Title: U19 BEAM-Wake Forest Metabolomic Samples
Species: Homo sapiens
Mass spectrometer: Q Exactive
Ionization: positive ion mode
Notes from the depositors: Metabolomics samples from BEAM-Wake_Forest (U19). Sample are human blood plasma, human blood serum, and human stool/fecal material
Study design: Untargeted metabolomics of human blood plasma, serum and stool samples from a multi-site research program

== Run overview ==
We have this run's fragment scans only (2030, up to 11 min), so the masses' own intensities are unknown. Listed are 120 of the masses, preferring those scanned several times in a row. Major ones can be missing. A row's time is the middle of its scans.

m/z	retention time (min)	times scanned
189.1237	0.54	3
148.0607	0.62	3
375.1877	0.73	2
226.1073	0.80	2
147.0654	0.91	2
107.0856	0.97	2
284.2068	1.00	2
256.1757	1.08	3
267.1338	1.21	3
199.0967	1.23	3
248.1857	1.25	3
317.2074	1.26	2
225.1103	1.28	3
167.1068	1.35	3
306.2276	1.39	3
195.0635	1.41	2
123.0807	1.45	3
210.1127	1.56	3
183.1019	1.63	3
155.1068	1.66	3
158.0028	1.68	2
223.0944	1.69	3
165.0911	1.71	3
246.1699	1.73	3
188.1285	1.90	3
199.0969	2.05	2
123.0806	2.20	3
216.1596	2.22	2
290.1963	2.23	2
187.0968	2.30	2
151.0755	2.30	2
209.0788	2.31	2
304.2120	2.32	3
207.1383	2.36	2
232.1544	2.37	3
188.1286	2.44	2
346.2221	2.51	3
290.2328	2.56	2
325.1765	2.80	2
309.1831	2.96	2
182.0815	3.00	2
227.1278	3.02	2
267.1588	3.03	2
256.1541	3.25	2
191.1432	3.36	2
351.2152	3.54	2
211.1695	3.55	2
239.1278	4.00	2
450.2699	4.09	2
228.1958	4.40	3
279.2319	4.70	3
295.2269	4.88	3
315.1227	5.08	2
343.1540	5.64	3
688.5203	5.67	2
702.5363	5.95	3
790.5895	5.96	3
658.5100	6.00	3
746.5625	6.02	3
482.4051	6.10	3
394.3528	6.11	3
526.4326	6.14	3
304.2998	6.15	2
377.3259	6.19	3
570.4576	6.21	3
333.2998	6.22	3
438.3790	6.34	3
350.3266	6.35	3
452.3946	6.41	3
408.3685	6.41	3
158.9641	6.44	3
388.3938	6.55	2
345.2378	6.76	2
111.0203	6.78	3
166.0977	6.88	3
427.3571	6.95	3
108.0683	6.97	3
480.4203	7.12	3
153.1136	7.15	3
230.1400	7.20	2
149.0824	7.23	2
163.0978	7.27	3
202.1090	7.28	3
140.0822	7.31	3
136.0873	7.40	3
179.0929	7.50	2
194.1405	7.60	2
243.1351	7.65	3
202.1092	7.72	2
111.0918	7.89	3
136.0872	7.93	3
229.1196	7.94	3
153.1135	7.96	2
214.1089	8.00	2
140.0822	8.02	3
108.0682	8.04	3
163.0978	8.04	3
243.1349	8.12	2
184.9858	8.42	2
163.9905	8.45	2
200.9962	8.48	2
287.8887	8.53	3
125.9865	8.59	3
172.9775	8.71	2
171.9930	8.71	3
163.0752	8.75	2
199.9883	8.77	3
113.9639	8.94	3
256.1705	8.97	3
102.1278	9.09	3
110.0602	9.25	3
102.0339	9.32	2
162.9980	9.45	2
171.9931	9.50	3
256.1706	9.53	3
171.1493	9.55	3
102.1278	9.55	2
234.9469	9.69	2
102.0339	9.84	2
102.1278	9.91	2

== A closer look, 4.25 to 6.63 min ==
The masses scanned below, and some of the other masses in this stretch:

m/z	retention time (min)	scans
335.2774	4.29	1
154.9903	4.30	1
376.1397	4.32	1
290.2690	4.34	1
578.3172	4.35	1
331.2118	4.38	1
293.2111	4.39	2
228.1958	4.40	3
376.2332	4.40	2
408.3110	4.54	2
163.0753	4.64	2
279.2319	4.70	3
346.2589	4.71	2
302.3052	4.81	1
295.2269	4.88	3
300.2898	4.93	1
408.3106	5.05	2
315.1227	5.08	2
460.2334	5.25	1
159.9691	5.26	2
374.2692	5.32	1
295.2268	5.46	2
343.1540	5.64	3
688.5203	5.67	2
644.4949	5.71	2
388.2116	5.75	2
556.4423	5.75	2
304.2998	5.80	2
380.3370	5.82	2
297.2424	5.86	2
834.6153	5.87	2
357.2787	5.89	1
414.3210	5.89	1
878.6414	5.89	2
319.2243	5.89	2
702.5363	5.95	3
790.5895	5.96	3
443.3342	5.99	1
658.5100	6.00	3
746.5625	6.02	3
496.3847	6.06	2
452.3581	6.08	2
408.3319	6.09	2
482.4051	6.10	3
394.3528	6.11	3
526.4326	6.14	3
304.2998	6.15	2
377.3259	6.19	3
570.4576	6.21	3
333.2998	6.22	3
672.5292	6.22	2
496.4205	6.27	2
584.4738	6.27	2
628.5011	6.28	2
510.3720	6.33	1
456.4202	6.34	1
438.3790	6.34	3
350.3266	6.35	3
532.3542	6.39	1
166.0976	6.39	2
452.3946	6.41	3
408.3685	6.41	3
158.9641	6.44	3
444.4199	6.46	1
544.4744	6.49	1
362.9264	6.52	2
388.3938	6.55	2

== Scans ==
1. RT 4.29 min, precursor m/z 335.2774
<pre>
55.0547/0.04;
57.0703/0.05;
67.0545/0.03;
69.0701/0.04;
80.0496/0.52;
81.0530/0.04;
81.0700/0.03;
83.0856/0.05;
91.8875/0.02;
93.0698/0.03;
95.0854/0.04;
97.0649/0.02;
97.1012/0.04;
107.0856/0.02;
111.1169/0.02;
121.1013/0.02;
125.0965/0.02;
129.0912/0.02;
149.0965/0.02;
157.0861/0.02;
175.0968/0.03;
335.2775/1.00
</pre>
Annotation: Best ion formula, uncertain: C21H36NO2+. What was isolated is the M+1 isotope of that ion.

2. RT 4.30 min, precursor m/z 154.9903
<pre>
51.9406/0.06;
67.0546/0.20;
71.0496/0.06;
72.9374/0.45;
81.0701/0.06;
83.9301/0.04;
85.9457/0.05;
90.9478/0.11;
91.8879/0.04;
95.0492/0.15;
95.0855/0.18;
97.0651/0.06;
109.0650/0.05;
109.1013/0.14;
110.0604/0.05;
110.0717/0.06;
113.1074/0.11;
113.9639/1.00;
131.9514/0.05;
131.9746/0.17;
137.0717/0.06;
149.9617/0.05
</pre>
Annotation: Reads as iron adduct ion (FeC4H7N2O+).

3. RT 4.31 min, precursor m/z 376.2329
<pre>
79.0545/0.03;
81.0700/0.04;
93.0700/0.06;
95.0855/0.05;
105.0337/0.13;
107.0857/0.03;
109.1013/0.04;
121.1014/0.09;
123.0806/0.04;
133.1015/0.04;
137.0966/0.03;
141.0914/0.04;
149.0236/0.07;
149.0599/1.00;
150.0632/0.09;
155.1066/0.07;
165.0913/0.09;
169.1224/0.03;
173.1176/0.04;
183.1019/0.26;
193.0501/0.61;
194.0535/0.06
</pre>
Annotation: Best ion formula, uncertain: C18H34NO7+. This scan alone may not settle the call.
Annotated peaks:
  81.0700 C6H9+
  93.0700 C7H9+
  95.0855 C7H11+
  105.0337 C7H5O+
  109.1013 C8H13+
  121.1014 C9H13+
  133.1015 C10H13+
  149.0236 C8H5O3+
  149.0599 C9H9O2+
  155.1066 C9H15O2+
  165.0913 C10H13O2+
  183.1019 C10H15O3+
  193.0501 C10H9O4+

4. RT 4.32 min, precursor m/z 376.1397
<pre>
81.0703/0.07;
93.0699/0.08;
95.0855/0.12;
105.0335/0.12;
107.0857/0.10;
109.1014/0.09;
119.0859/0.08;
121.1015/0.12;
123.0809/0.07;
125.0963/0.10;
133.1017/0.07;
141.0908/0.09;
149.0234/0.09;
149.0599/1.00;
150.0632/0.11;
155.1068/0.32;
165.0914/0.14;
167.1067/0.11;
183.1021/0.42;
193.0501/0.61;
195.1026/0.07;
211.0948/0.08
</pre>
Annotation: C19H22NO7+; most likely C19H18O7 as [M+NH4]+. No structure assigned.
Annotated peaks:
  81.0703 C6H9+
  93.0699 C7H9+
  95.0855 C7H11+
  105.0335 C7H5O+
  107.0857 C8H11+
  109.1014 C8H13+
  119.0859 C9H11+
  121.1015 C9H13+
  123.0809 C8H11O+
  125.0963 C8H13O+
  133.1017 C10H13+
  141.0908 C8H13O2+
  149.0234 C8H5O3+
  149.0599 C9H9O2+
  155.1068 C9H15O2+
  165.0914 C10H13O2+
  167.1067 C10H15O2+
  183.1021 C10H15O3+
  193.0501 C10H9O4+
  195.1026 C11H15O3+

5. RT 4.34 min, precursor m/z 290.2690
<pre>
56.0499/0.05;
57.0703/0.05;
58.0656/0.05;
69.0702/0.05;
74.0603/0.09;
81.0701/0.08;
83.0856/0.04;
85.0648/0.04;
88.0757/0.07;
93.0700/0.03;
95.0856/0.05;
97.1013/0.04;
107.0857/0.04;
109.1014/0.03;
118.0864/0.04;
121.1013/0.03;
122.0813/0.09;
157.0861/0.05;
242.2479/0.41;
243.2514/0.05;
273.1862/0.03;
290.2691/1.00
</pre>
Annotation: Best ion formula, uncertain: C16H36NO3+.
Annotated peaks:
  56.0499 C3H6N+
  57.0703 C4H9+
  58.0656 C3H8N+
  69.0702 C5H9+
  74.0603 C3H8NO+
  81.0701 C6H9+
  83.0856 C6H11+
  85.0648 C5H9O+
  88.0757 C4H10NO+
  93.0700 C7H9+
  95.0856 C7H11+
  97.1013 C7H13+
  107.0857 C8H11+
  109.1014 C8H13+
  118.0864 C5H12NO2+
  121.1013 C9H13+
  122.0813 C4H12NO3+
  242.2479 C15H32NO+ loss of CH4O2
  290.2691 C16H36NO3+ (precursor)
Candidates for C16H32O3 [M+NH4]+, with the chance of each:
  16-hydroxypalmitic acid, O=C(O)CCCCCCCCCCCCCCCO (0.10)
  hydroxyhexadecanoate, CCCCCCCCCCCCCCC(O)C(=O)O (0.04)
  other (0.86)

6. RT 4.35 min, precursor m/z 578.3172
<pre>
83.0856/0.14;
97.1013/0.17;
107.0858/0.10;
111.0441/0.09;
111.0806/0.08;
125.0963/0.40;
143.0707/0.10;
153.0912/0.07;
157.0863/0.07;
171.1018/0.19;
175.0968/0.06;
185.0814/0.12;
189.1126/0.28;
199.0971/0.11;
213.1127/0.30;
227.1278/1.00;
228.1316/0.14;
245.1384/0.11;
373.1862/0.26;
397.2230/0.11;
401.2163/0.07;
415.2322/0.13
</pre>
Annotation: Best ion formula, uncertain: C27H48NO12+.
Annotated peaks:
  83.0856 C6H11+
  97.1013 C7H13+
  107.0858 C8H11+
  111.0441 C6H7O2+
  111.0806 C7H11O+
  125.0963 C8H13O+
  143.0707 C7H11O3+
  153.0912 C9H13O2+
  157.0863 C8H13O3+
  171.1018 C9H15O3+
  175.0968 C8H15O4+
  185.0814 C9H13O4+
  189.1126 C9H17O4+
  199.0971 C10H15O4+
  213.1127 C11H17O4+
  227.1278 C12H19O4+
  245.1384 C12H21O5+
  373.1862 C18H29O8+
  397.2230 C21H33O7+
  401.2163 C20H33O8+
  415.2322 C21H35O8+

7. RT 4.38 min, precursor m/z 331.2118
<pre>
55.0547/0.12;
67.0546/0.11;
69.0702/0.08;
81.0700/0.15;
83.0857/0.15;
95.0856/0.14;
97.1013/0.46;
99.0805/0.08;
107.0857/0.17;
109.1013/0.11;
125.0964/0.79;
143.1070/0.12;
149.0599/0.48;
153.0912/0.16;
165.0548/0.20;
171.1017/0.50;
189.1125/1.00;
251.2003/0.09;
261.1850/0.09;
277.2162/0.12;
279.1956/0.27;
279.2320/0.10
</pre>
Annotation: C17H31O6+; most likely C17H30O6 as [M+H]+. No structure assigned.
Annotated peaks:
  55.0547 C4H7+
  67.0546 C5H7+
  69.0702 C5H9+
  81.0700 C6H9+
  83.0857 C6H11+
  95.0856 C7H11+
  97.1013 C7H13+
  99.0805 C6H11O+
  107.0857 C8H11+
  109.1013 C8H13+
  125.0964 C8H13O+
  143.1070 C8H15O2+
  149.0599 C9H9O2+
  153.0912 C9H13O2+
  165.0548 C9H9O3+
  171.1017 C9H15O3+
  189.1125 C9H17O4+
  251.2003 C16H27O2+ loss of CH4O4
Candidates for C17H30O6 [M+H]+, with the chance of each:
  O=C(O)CCCCCCCOC(=O)CCCCCCCC(=O)O (in silico) (0.10)
  other (0.90)

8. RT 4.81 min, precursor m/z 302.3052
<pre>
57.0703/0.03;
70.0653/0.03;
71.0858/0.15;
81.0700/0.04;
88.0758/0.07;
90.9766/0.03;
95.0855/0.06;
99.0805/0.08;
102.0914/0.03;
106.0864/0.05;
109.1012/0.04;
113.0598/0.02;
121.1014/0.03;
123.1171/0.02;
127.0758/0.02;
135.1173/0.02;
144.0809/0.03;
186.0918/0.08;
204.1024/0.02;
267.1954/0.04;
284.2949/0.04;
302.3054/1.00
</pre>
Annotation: Composition C18H40NO2+; not identified further.
Annotated peaks:
  57.0703 C4H9+
  71.0858 C5H11+
  81.0700 C6H9+
  95.0855 C7H11+
  99.0805 C6H11O+
  109.1012 C8H13+
  121.1014 C9H13+
  123.1171 C9H15+
  135.1173 C10H15+
  284.2949 C18H38NO+ loss of H2O
  302.3054 C18H40NO2+ (precursor)

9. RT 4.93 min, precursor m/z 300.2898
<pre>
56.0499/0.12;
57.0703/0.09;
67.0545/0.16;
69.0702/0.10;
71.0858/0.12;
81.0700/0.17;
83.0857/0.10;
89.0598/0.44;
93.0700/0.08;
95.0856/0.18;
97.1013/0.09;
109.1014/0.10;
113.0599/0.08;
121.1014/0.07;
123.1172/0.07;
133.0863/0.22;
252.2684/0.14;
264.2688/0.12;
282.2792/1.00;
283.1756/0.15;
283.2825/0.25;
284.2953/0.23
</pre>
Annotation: C18H38NO2+; most likely C18H37NO2 as [M+H]+. No structure assigned.
Annotated peaks:
  56.0499 C3H6N+
  57.0703 C4H9+
  67.0545 C5H7+
  69.0702 C5H9+
  71.0858 C5H11+
  81.0700 C6H9+
  83.0857 C6H11+
  93.0700 C7H9+
  95.0856 C7H11+
  97.1013 C7H13+
  109.1014 C8H13+
  113.0599 C6H9O2+
  121.1014 C9H13+
  123.1172 C9H15+
  252.2684 C17H34N+ loss of CH4O2
  264.2688 C18H34N+ loss of 2 H2O
  282.2792 C18H36NO+ loss of H2O
Candidates for C18H37NO2 [M+H]+, with the chance of each:
  5-hydroxy,3E-sphingosine, CCCCCCCCCCCCCC(O)C=CC(N)CO (0.07)
  6-dodecyl-2-(hydroxymethyl)piperidin-3-ol, CCCCCCCCCCCCC1CCC(O)C(CO)N1 (0.06)
  1-[(2S,3R)-3-(hydroxymethyl)aziridin-2-yl]pentadecan-1-ol, CCCCCCCCCCCCCCC(O)C1NC1CO (0.06)
  other (0.81)

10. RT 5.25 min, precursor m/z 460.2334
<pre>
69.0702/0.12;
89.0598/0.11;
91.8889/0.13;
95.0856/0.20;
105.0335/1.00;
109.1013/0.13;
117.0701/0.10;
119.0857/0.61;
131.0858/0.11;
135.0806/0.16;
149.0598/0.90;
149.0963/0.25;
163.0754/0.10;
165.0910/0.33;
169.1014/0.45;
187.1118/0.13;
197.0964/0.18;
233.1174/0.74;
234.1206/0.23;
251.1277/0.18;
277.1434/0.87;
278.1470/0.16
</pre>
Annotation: C25H34NO7+; most likely C25H30O7 as [M+NH4]+. No structure assigned.
Annotated peaks:
  69.0702 C5H9+
  95.0856 C7H11+
  105.0335 C7H5O+
  109.1013 C8H13+
  117.0701 C9H9+
  119.0857 C9H11+
  131.0858 C10H11+
  135.0806 C9H11O+
  149.0598 C9H9O2+
  149.0963 C10H13O+
  163.0754 C10H11O2+
  165.0910 C10H13O2+
  169.1014 C13H13+
  187.1118 C13H15O+
  197.0964 C14H13O+
  233.1174 C14H17O3+
  251.1277 C14H19O4+
  277.1434 C16H21O4+

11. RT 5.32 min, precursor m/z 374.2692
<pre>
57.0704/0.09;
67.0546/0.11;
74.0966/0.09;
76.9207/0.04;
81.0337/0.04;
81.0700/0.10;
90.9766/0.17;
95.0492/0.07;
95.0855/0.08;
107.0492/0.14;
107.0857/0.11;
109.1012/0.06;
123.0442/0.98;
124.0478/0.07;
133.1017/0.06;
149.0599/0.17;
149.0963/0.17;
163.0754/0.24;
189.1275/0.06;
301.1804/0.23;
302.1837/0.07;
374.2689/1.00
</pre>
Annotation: Composition C23H36NO3+; not identified further.
Annotated peaks:
  57.0704 C4H9+
  67.0546 C5H7+
  74.0966 C4H12N+
  81.0337 C5H5O+
  81.0700 C6H9+
  95.0492 C6H7O+
  95.0855 C7H11+
  107.0492 C7H7O+
  107.0857 C8H11+
  109.1012 C8H13+
  123.0442 C7H7O2+
  133.1017 C10H13+
  149.0599 C9H9O2+
  149.0963 C10H13O+
  163.0754 C10H11O2+
  189.1275 C13H17O+
  301.1804 C19H25O3+ loss of C4H11N
  374.2689 C23H36NO3+ (precursor)

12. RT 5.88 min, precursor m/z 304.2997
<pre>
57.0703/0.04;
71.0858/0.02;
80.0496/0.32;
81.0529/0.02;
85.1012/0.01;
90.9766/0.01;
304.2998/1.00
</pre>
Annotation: Composition C21H38N+; not identified further.
Annotated peaks:
  57.0703 C4H9+
  71.0858 C5H11+
  80.0496 C5H6N+
  304.2998 C21H38N+ (precursor)

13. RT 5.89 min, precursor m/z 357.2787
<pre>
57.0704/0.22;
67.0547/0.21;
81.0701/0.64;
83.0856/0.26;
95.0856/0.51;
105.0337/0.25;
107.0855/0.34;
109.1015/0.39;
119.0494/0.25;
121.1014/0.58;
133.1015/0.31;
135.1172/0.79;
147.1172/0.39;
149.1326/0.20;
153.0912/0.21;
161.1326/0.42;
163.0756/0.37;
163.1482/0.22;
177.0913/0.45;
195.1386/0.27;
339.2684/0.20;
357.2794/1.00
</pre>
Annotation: Composition C24H37O2+; not identified further.
Annotated peaks:
  57.0704 C4H9+
  67.0547 C5H7+
  81.0701 C6H9+
  83.0856 C6H11+
  95.0856 C7H11+
  105.0337 C7H5O+
  107.0855 C8H11+
  109.1015 C8H13+
  119.0494 C8H7O+
  121.1014 C9H13+
  133.1015 C10H13+
  135.1172 C10H15+
  147.1172 C11H15+
  149.1326 C11H17+
  153.0912 C9H13O2+
  161.1326 C12H17+
  163.0756 C10H11O2+
  163.1482 C12H19+
  177.0913 C11H13O2+
  195.1386 C12H19O2+
  339.2684 C24H35O+ loss of H2O
  357.2794 C24H37O2+ (precursor)

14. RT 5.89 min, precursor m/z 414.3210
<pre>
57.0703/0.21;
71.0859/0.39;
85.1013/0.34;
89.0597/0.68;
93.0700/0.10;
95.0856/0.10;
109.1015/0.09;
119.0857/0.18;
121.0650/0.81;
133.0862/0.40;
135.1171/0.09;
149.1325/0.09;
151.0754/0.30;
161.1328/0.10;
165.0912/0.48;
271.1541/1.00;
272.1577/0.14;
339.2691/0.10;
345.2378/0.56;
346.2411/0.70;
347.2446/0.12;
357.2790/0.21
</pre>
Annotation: C23H44NO5+; most likely C23H40O5 as [M+NH4]+. No structure assigned.
Annotated peaks:
  57.0703 C4H9+
  71.0859 C5H11+
  85.1013 C6H13+
  93.0700 C7H9+
  95.0856 C7H11+
  109.1015 C8H13+
  119.0857 C9H11+
  121.0650 C8H9O+
  135.1171 C10H15+
  149.1325 C11H17+
  151.0754 C9H11O2+
  161.1328 C12H17+
  165.0912 C10H13O2+
  271.1541 C14H23O5+
Candidates for C23H40O5 [M+NH4]+, with the chance of each:
  nonoxynol 4, CCCCCCCCCc1ccc(OCCOCCOCCOCCO)cc1 (0.06)
  CCCCCCC(C)(C)c1ccc(OCCOCCOCCOCCO)cc1 (0.04)
  other (0.90)

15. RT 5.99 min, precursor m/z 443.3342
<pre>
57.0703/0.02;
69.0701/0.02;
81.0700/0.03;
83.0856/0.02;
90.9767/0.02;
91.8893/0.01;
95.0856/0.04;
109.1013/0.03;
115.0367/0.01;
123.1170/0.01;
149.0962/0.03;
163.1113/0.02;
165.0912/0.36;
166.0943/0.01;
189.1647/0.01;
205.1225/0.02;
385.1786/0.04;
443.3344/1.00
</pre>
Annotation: C23H48NaO6+; most likely C23H48O6 as [M+Na]+. No structure assigned. This ion alone may not settle the call.
Annotated peaks:
  57.0703 C4H9+
  69.0701 C5H9+
  81.0700 C6H9+
  83.0856 C6H11+
  95.0856 C7H11+
  109.1013 C8H13+
  123.1170 C9H15+
  149.0962 C10H13O+
  163.1113 C11H15O+
  165.0912 C10H13O2+
  443.3344 C23H48NaO6+ (precursor)

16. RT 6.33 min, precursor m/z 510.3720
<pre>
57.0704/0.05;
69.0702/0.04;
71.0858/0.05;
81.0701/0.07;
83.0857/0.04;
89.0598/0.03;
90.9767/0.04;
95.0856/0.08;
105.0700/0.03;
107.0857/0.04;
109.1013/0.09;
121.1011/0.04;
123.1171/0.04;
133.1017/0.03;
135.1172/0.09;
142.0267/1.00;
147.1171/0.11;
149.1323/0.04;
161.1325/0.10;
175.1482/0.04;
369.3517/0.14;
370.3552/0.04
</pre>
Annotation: [M+H]+ of C29H52NO4P; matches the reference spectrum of CC(C)CCCC(C)C1CCC2C3CC=C4CC(OP(=O)(O)OCCN)CCC4(C)C3CCC12C.
Annotated peaks:
  69.0702 C5H9+
  71.0858 C5H11+ from *CCC(C)C
  81.0701 C6H9+
  83.0857 C6H11+
  95.0856 C7H11+
  105.0700 C8H9+
  107.0857 C8H11+
  109.1013 C8H13+
  121.1011 C9H13+
  123.1171 C9H15+
  133.1017 C10H13+
  135.1172 C10H15+
  142.0267 C2H9NO4P+
  147.1171 C11H15+
  149.1323 C11H17+
  161.1325 C12H17+
  175.1482 C13H19+
  369.3517 C27H45+ from *C1CCC2(C)C(=CCC3C2CCC2(C)C(C(C)CCCC(C)C)CCC32)C1

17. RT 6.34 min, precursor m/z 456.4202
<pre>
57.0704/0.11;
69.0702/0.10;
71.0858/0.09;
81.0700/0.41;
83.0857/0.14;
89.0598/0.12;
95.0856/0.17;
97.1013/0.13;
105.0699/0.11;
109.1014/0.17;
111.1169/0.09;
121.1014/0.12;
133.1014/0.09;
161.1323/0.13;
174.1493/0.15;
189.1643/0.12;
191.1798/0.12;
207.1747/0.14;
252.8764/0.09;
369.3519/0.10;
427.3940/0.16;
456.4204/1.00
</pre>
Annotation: Best ion formula, uncertain: C31H54NO+.
Annotated peaks:
  57.0704 C4H9+
  69.0702 C5H9+
  71.0858 C5H11+
  81.0700 C6H9+
  83.0857 C6H11+
  95.0856 C7H11+
  97.1013 C7H13+
  105.0699 C8H9+
  109.1014 C8H13+
  111.1169 C8H15+
  121.1014 C9H13+
  133.1014 C10H13+
  161.1323 C12H17+
  189.1643 C14H21+
  191.1798 C14H23+
  207.1747 C14H23O+
  369.3519 C27H45+ loss of C4H9NO
  427.3940 C30H51O+ loss of CH3N
  456.4204 C31H54NO+ (precursor)
Candidates for C31H53NO [M+H]+, with the chance of each:
  COCC12CCC(C)C(C)C1C1=CCC3C4(C)CCCNC(C)(C)C4CCC3(C)C1(C)CC2 (0.10)
  C=C(C)C1CCC2(COC)CCC3(C)C(CCC4C5(C)CCCNC(C)(C)C5CCC43C)C12 (0.08)
  COCC12CCC(C)(C)CC1C1=CCC3C4(C)CCCNC(C)(C)C4CCC3(C)C1(C)CC2 (0.06)
  COCC1(C)CCC2(C)CCC3(C)C(=CCC4C5(C)CCCNC(C)(C)C5CCC43C)C2C1 (0.05)
  other (0.71)

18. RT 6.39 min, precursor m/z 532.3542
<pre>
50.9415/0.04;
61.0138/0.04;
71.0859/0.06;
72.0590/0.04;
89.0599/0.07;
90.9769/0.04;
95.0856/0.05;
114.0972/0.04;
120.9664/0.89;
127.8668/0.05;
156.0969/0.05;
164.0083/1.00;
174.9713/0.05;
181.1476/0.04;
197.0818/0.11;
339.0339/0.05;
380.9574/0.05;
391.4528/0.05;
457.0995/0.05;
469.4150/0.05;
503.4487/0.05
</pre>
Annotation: Appears at about the same time as scan 16, and together they fit one molecule, C29H52NO4P, as [M+H]+ there and [M+Na]+ here. The ion is then C29H52NNaO4P+.

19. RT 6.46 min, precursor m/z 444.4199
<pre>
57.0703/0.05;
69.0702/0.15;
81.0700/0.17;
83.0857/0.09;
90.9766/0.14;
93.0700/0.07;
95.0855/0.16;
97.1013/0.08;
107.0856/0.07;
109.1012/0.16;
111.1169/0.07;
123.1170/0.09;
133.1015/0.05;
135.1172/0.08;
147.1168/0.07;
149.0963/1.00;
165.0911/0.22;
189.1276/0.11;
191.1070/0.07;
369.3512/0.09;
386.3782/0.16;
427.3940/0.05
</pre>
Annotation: Best ion formula, uncertain: C30H54NO+.
Annotated peaks:
  57.0703 C4H9+
  69.0702 C5H9+
  81.0700 C6H9+
  83.0857 C6H11+
  93.0700 C7H9+
  95.0855 C7H11+
  97.1013 C7H13+
  107.0856 C8H11+
  109.1012 C8H13+
  111.1169 C8H15+
  123.1170 C9H15+
  133.1015 C10H13+
  135.1172 C10H15+
  147.1168 C11H15+
  149.0963 C10H13O+
  189.1276 C13H17O+
  369.3512 C27H45+ loss of C3H9NO
  386.3782 C27H48N+ loss of C3H6O
  427.3940 C30H51O+ loss of NH3

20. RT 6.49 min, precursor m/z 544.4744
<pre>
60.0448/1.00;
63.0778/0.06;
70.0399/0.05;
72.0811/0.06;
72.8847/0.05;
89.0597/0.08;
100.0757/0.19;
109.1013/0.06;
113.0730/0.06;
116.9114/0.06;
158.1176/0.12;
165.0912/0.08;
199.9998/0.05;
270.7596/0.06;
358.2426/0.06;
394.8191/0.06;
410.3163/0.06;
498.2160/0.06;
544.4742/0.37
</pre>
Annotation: By mass alone: 165.0912 C10H13O2+, 158.1176 C8H16NO2+, 109.1013 C8H13+, 100.0757 C5H10NO+, 89.0597 C4H9O2+, 72.0811 C4H10N+, 60.0448 C2H6NO+. Formula: undetermined. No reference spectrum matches.

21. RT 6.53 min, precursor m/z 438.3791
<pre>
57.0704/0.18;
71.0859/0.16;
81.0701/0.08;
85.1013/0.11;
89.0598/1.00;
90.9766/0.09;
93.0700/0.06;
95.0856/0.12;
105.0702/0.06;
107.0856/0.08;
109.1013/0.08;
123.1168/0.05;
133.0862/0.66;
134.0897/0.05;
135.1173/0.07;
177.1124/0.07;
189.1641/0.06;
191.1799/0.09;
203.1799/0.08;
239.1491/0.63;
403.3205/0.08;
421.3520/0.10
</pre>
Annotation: C23H52NO6+; most likely C23H48O6 as [M+NH4]+. No structure assigned. Class: Organooxygen compounds.
Annotated peaks:
  57.0704 C4H9+
  71.0859 C5H11+
  81.0701 C6H9+
  85.1013 C6H13+
  93.0700 C7H9+
  95.0856 C7H11+
  105.0702 C8H9+
  107.0856 C8H11+
  109.1013 C8H13+
  123.1168 C9H15+
  135.1173 C10H15+
  189.1641 C14H21+
  191.1799 C14H23+
  203.1799 C15H23+
  239.1491 C10H23O6+
  421.3520 C23H49O6+ loss of NH3
Candidates for C23H48O6 [M+NH4]+, with the chance of each:
  2-[2-[2-[2-(2-tridecoxyethoxy)ethoxy]ethoxy]ethoxy]ethanol, CCCCCCCCCCCCCOCCOCCOCCOCCOCCO (0.13)
  CCCCCCCCCCCC(C)OCCOCCOCCOCCOCCO (in silico) (0.08)
  CCCCCCCC(CCCCC)OCCOCCOCCOCCOCCO (0.03)
  other (0.76)

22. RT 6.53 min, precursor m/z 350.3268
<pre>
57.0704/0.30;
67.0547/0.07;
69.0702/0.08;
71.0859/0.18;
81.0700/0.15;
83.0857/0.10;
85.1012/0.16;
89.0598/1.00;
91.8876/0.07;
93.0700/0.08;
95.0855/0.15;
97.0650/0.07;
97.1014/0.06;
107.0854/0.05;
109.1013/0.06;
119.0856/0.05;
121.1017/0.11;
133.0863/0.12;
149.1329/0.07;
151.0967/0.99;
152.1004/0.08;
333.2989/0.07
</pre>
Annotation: Tentatively 2-[2-(2-tridecoxyethoxy)ethoxy]ethanol, CCCCCCCCCCCCCOCCOCCOCCO or a related isomer (C19H40O4, [M+NH4]+). Class: Organooxygen compounds.
Annotated peaks:
  57.0704 C4H9+
  67.0547 C5H7+
  69.0702 C5H9+
  71.0859 C5H11+
  81.0700 C6H9+
  83.0857 C6H11+
  85.1012 C6H13+
  93.0700 C7H9+
  95.0855 C7H11+
  97.0650 C6H9O+
  97.1014 C7H13+
  107.0854 C8H11+
  109.1013 C8H13+
  119.0856 C9H11+
  121.1017 C9H13+
  149.1329 C11H17+
  151.0967 C6H15O4+

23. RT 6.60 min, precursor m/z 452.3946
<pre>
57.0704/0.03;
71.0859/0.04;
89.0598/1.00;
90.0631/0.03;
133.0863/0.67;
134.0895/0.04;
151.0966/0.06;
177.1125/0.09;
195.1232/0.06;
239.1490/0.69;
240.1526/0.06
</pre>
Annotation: Likely CCCCCCCCCCCCCCOCCOCCOCCOCCOCCO or a close isomer (C24H50O6, [M+NH4]+).
Annotated peaks:
  71.0859 C5H11+
  151.0966 C6H15O4+
  195.1232 C8H19O5+
  239.1490 C10H23O6+

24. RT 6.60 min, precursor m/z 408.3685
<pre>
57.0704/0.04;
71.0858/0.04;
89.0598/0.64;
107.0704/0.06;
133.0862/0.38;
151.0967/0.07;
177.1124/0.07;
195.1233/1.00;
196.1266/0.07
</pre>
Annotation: Tentatively 2-[2-[2-(2-tetradecoxyethoxy)ethoxy]ethoxy]ethanol, CCCCCCCCCCCCCCOCCOCCOCCOCCO or a related isomer (C22H46O5, [M+NH4]+).
Annotated peaks:
  107.0704 C4H11O3+
  151.0967 C6H15O4+
  195.1233 C8H19O5+

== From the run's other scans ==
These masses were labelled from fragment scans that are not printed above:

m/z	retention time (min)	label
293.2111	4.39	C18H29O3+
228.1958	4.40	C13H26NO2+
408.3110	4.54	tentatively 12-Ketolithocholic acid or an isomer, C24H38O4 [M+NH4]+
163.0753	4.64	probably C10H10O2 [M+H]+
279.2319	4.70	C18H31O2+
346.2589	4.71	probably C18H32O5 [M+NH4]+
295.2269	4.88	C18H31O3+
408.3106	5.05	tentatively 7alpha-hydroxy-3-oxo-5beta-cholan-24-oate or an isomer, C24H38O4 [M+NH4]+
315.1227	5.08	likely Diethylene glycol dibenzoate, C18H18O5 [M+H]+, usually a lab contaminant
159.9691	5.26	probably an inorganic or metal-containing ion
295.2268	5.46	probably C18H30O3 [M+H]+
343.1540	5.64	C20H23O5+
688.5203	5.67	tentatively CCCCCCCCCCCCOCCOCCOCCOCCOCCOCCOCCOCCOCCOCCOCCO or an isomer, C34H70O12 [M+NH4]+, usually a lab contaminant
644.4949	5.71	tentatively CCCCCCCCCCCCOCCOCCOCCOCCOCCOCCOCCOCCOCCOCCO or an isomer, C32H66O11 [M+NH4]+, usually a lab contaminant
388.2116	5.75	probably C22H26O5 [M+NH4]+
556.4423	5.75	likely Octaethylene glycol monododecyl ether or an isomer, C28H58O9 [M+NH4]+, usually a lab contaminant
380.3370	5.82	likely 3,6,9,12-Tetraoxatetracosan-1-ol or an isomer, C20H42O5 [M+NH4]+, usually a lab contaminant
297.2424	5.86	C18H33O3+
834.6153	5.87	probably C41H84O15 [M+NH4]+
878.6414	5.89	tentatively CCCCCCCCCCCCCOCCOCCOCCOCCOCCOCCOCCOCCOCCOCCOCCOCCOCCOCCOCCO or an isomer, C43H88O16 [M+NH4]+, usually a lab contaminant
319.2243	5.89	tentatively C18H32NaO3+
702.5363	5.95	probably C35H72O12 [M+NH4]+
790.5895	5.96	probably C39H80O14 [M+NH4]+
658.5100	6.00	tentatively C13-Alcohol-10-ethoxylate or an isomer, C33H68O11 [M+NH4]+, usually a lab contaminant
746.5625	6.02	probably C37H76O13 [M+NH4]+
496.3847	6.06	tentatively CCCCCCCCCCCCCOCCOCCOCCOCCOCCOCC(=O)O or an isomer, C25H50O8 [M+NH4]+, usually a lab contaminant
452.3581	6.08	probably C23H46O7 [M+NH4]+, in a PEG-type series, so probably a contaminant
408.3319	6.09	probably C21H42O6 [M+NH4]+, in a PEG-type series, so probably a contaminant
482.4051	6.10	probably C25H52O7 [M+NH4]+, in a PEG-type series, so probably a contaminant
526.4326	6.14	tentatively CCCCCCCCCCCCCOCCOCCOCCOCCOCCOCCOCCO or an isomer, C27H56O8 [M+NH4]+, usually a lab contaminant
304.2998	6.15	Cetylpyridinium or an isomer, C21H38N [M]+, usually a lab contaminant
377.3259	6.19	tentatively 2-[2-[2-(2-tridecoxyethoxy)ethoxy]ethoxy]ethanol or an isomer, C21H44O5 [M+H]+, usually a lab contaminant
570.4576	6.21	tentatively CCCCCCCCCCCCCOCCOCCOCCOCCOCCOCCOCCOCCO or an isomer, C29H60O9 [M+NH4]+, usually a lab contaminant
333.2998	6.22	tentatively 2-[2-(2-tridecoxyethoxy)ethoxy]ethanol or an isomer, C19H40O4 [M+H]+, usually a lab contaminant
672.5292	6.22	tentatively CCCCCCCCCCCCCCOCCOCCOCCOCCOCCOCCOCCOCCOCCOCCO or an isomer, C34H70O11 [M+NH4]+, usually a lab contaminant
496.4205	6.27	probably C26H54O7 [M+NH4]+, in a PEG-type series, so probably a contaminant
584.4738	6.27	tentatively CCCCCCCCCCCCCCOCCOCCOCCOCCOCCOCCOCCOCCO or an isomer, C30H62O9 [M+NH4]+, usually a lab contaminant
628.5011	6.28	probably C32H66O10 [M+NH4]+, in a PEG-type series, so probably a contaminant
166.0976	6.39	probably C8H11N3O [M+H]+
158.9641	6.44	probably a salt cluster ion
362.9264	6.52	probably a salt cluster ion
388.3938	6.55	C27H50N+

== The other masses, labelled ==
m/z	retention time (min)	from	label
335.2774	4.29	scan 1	perhaps an isotope peak of C21H36NO2+
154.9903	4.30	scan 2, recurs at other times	probably an iron adduct ion (perhaps background, or a peak's tail)
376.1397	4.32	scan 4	probably C19H18O7 [M+NH4]+
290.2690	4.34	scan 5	tentatively C16H36NO3+
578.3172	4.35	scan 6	tentatively C27H48NO12+
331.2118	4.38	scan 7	probably C17H30O6 [M+H]+
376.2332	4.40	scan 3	tentatively C18H34NO7+
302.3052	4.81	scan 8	C18H40NO2+
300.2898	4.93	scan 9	probably C18H37NO2 [M+H]+
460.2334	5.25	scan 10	probably C25H30O7 [M+NH4]+
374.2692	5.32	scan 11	C23H36NO3+
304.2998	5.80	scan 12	C21H38N+
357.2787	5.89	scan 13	C24H37O2+
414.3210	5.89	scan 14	probably C23H40O5 [M+NH4]+
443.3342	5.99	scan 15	probably C23H48O6 [M+Na]+
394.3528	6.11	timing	probably [M+NH4]+ of the molecule that gives 377.3259 (C21H44O5), usually a lab contaminant
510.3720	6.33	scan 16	putatively CC(C)CCCC(C)C1CCC2C3CC=C4CC(OP(=O)(O)OCCN)CCC4(C)C3CCC12C, C29H52NO4P [M+H]+
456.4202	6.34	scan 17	tentatively C31H54NO+
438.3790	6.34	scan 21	probably C23H48O6 [M+NH4]+, in a PEG-type series, so probably a contaminant
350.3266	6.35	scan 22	tentatively 2-[2-(2-tridecoxyethoxy)ethoxy]ethanol or an isomer, C19H40O4 [M+NH4]+, usually a lab contaminant
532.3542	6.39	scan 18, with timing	probably [M+Na]+ of the molecule that gives 510.3720 (C29H52NO4P)
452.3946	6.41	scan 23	likely CCCCCCCCCCCCCCOCCOCCOCCOCCOCCO or an isomer, C24H50O6 [M+NH4]+, usually a lab contaminant
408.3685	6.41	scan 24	tentatively 2-[2-[2-(2-tetradecoxyethoxy)ethoxy]ethoxy]ethanol or an isomer, C22H46O5 [M+NH4]+, usually a lab contaminant
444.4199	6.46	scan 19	tentatively C30H54NO+
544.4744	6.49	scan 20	not assigned

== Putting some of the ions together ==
- At 6.19 min, 2 masses probably come from one molecule, tentatively 2-[2-[2-(2-tridecoxyethoxy)ethoxy]ethoxy]ethanol or an isomer (C21H44O5), usually a lab contaminant: 377.3259 [M+H]+ and 394.3528 [M+NH4]+.
- At 6.33 min, 2 masses probably come from one molecule, putatively CC(C)CCCC(C)C1CCC2C3CC=C4CC(OP(=O)(O)OCCN)CCC4(C)C3CCC12C (C29H52NO4P): 510.3720 [M+H]+ and 532.3542 [M+Na]+.